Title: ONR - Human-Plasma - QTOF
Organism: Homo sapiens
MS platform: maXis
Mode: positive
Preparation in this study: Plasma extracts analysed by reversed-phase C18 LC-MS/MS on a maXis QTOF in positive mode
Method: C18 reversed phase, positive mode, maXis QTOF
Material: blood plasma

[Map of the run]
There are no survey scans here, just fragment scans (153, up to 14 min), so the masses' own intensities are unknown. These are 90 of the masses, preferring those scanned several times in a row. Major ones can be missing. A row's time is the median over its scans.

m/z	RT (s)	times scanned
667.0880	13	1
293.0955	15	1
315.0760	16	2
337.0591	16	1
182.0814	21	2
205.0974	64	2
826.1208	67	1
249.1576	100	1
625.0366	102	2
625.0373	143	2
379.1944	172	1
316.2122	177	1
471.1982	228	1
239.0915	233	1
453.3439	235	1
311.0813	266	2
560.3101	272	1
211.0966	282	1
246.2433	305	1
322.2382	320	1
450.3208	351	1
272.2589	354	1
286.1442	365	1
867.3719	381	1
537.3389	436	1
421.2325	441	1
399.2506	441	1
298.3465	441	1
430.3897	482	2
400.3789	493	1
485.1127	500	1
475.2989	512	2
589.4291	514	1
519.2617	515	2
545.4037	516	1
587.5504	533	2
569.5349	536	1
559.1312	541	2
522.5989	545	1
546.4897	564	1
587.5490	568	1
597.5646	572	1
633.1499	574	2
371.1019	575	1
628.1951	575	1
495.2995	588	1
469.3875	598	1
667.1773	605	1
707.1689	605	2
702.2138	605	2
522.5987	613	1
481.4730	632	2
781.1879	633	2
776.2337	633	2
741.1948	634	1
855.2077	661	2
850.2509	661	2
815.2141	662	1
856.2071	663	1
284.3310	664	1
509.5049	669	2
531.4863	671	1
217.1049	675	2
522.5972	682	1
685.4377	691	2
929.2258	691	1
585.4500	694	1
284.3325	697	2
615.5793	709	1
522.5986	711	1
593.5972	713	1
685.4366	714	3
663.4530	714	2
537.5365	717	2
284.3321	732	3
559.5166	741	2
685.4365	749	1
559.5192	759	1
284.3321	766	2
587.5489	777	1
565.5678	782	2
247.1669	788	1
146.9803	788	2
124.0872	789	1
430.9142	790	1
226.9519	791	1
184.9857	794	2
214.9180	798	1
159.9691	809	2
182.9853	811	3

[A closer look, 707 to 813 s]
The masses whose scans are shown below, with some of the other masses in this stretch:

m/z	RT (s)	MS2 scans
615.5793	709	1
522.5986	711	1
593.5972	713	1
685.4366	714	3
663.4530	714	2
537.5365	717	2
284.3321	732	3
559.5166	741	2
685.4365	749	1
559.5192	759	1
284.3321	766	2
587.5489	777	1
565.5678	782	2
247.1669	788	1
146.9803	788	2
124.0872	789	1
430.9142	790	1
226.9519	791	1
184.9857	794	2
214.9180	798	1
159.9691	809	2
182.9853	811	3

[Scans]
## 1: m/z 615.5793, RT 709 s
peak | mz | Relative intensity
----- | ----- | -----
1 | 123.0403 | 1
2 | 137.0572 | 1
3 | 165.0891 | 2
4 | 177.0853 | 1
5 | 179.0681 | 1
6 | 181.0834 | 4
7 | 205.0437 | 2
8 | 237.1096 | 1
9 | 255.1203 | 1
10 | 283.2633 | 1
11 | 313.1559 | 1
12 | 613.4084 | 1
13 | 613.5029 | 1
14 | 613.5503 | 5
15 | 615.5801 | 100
Composition C38H76N2NaO2+; not identified further. Another ion of the same compound would help confirm this.

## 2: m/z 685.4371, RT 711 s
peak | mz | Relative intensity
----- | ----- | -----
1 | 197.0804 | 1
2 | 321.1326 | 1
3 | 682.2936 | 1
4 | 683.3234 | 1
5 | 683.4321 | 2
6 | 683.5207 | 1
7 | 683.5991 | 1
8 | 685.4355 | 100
Composition C42H63NaO4P+; not identified further. Another ion of the same compound would help confirm this.

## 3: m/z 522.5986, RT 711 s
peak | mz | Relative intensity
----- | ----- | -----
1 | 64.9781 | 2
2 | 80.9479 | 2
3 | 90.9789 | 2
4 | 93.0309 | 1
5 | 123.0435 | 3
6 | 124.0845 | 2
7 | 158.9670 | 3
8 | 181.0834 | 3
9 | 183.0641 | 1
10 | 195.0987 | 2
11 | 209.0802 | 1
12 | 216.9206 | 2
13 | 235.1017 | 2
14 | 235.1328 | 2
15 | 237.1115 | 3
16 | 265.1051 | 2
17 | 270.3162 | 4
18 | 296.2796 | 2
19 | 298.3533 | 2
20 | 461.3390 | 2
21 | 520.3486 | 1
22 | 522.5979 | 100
Ion formula probably C36H76N+.

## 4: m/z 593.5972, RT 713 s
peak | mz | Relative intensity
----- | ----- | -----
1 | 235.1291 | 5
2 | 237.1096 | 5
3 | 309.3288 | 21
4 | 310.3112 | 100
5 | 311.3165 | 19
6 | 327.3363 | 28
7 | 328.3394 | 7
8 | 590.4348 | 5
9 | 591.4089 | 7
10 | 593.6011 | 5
Tentatively CCCCCCCCCCCCCCCCCC(=O)NCCNC(=O)CCCCCCCCCCCCCCCCC or a related isomer (C38H76N2O2, [M+H]+). A better scan would help confirm this. Estimated probability 0.60.
Annotated peaks: 310.3112 C20H40NO+ | 327.3363 C20H43N2O+ | 593.6011 precursor

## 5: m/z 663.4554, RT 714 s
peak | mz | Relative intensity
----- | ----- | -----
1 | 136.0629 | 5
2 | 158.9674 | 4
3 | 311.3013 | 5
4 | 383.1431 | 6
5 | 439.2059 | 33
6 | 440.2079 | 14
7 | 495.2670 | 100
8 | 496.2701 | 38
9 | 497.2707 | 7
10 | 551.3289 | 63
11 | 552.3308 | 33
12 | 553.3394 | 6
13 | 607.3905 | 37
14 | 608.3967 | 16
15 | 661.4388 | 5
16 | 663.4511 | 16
Putatively Tris(2,4-di-tert-butylphenyl)phosphate (C42H63O4P, [M+H]+): CC(C)(C)c1ccc(OP(=O)(Oc2ccc(C(C)(C)C)cc2C(C)(C)C)Oc2ccc(C(C)(C)C)cc2C(C)(C)C)c(C(C)(C)C)c1 Stereochemistry is not determined. Compound class: Organic phosphoric acids and derivatives.
Annotated peaks: 495.2670 C30H40O4P+ | 551.3289 C34H48O4P+ | 607.3905 C38H56O4P+ | 663.4511 precursor

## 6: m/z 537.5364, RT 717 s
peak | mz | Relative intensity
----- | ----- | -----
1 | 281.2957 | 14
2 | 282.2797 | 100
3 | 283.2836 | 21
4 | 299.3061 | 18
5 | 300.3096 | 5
Tentatively N-[2-(hexadecanoylamino)ethyl]hexadecanamide, CCCCCCCCCCCCCCCC(=O)NCCNC(=O)CCCCCCCCCCCCCCC or a related isomer (C34H68N2O2, [M+H]+). Estimated probability 0.68. Class: Fatty Acyls.
Annotated peaks: 281.2957 C18H37N2+ | 282.2797 C18H36NO+ | 299.3061 C18H39N2O+

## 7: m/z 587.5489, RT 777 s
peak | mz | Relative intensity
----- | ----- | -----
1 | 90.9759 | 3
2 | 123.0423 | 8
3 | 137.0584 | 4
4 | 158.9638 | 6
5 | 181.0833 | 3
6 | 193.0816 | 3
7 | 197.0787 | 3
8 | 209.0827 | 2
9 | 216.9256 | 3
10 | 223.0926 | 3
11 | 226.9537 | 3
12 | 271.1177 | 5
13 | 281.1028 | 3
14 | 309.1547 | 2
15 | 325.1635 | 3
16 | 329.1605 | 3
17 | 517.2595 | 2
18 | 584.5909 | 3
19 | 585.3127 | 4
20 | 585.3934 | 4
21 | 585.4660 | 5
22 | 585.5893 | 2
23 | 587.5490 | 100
Composition C36H72N2NaO2+; not identified further. Another ion of the same compound would help confirm this.

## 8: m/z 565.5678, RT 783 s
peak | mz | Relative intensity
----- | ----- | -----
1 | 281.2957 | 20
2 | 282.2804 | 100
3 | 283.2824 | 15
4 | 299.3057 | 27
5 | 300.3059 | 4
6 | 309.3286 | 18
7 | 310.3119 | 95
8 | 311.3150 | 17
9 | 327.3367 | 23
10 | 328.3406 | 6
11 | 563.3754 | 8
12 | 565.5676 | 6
Tentatively N-[2-(hexadecanoylamino)ethyl]octadecanamide, CCCCCCCCCCCCCCCCCC(=O)NCCNC(=O)CCCCCCCCCCCCCCC or a related isomer (C36H72N2O2, [M+H]+). Estimated probability 0.59. Class: Fatty Acyls.
Annotated peaks: 281.2957 C18H37N2+ | 282.2804 C18H36NO+ | 299.3057 C18H39N2O+ | 310.3119 C20H40NO+ | 327.3367 C20H43N2O+ | 565.5676 precursor

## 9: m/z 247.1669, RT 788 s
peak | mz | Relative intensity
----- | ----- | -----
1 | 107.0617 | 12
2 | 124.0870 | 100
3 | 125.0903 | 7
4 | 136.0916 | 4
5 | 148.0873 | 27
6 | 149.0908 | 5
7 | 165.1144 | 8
Ion formula probably C12H19N6+. Estimated probability 0.74.
Annotated peaks: 124.0870 C6H10N3+ | 148.0873 C8H10N3+ | 165.1144 C8H13N4+

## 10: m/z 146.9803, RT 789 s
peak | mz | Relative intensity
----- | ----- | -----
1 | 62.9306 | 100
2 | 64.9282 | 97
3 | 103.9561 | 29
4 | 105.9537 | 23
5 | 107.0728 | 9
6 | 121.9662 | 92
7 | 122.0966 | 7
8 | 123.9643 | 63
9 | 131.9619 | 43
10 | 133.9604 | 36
Likely inorganic or metal-containing ion. Estimated probability 0.80.

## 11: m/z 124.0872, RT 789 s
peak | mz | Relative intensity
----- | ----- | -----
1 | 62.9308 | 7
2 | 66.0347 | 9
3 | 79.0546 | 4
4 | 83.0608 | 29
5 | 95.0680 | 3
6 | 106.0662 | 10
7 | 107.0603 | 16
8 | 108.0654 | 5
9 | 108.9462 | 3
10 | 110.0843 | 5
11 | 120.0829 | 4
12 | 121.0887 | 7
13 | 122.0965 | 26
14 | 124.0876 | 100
Composition C6H10N3+; not identified further.

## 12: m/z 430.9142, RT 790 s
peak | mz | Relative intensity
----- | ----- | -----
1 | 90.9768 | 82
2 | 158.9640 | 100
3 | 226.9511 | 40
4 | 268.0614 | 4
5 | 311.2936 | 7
Likely salt cluster ion. Estimated probability 0.84.

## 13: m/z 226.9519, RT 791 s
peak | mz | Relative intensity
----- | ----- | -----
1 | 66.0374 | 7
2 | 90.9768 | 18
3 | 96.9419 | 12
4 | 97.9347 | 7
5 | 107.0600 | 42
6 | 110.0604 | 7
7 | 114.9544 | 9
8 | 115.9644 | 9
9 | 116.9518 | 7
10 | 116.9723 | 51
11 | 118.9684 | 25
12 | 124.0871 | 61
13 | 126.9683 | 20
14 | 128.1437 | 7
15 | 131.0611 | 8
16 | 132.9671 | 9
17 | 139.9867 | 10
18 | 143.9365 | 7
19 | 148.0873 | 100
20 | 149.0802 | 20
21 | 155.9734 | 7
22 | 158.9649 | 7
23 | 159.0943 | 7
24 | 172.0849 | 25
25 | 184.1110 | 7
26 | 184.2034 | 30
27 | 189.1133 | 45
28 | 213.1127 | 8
Likely salt cluster ion. A better scan would help confirm this. Estimated probability 0.78.

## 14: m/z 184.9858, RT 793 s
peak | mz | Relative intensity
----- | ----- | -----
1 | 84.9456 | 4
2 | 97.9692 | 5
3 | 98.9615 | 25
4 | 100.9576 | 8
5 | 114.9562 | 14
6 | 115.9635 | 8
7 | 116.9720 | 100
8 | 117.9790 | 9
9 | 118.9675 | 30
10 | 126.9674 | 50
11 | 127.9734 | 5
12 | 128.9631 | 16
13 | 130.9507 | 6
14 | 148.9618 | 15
Likely inorganic or metal-containing ion. Estimated probability 0.80.

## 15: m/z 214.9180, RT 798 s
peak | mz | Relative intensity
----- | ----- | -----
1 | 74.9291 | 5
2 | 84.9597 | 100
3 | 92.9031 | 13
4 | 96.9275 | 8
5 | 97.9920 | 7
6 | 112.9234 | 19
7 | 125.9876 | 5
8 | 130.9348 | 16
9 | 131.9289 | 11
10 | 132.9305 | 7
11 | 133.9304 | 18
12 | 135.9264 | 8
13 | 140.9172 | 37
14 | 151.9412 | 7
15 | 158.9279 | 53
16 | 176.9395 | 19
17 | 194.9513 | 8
Likely inorganic or metal-containing ion. Estimated probability 0.80.

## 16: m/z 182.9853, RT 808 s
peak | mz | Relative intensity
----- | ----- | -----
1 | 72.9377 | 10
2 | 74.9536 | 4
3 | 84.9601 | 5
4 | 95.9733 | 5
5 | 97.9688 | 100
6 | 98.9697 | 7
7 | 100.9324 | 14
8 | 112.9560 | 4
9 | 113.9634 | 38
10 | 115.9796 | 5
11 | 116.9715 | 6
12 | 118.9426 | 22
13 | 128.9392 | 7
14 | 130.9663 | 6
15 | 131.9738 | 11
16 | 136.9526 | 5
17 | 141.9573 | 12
Likely inorganic or metal-containing ion. Estimated probability 0.80.

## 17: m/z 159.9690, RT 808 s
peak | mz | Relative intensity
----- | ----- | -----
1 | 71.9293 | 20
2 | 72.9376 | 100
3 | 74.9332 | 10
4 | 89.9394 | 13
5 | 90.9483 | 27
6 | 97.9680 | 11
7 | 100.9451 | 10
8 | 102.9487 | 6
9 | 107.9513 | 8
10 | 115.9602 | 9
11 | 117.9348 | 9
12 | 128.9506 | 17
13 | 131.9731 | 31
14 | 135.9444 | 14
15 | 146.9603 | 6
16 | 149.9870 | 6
Likely inorganic or metal-containing ion. Estimated probability 0.80.

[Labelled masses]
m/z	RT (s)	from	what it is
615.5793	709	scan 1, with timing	probably [M+Na]+ of the molecule that gives 593.5972 (C38H76N2O2), usually a lab contaminant
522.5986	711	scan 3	tentatively C36H76N+
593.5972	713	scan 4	tentatively CCCCCCCCCCCCCCCCCC(=O)NCCNC(=O)CCCCCCCCCCCCCCCCC or an isomer, C38H76N2O2 [M+H]+, usually a lab contaminant
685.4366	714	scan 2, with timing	probably [M+Na]+ of the molecule that gives 663.4530 (putatively Tris(2,4-di-tert-butylphenyl)phosphate), usually a lab contaminant
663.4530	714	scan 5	putatively Tris(2,4-di-tert-butylphenyl)phosphate, C42H63O4P [M+H]+, usually a lab contaminant
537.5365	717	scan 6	tentatively N-[2-(hexadecanoylamino)ethyl]hexadecanamide or an isomer, C34H68N2O2 [M+H]+, usually a lab contaminant
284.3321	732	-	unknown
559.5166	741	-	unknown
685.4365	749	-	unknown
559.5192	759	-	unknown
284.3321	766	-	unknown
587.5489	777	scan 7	probably C36H72N2NaO2+
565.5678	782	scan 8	tentatively N-[2-(hexadecanoylamino)ethyl]octadecanamide or an isomer, C36H72N2O2 [M+H]+, usually a lab contaminant
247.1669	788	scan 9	tentatively C12H19N6+
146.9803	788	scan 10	probably an inorganic or metal-containing ion
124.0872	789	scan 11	probably C6H10N3+
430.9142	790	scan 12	probably a salt cluster ion
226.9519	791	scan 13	probably a salt cluster ion
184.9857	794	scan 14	probably an inorganic or metal-containing ion
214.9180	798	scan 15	probably an inorganic or metal-containing ion
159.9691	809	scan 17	probably an inorganic or metal-containing ion
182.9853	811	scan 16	probably an inorganic or metal-containing ion

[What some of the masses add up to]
- At 713 s, 2 masses probably come from one molecule, tentatively CCCCCCCCCCCCCCCCCC(=O)NCCNC(=O)CCCCCCCCCCCCCCCCC or an isomer (C38H76N2O2), usually a lab contaminant: 593.5972 [M+H]+ and 615.5793 [M+Na]+.
- At 714 s, 2 masses probably come from one molecule, putatively Tris(2,4-di-tert-butylphenyl)phosphate (C42H63O4P), usually a lab contaminant: 663.4530 [M+H]+ and 685.4366 [M+Na]+.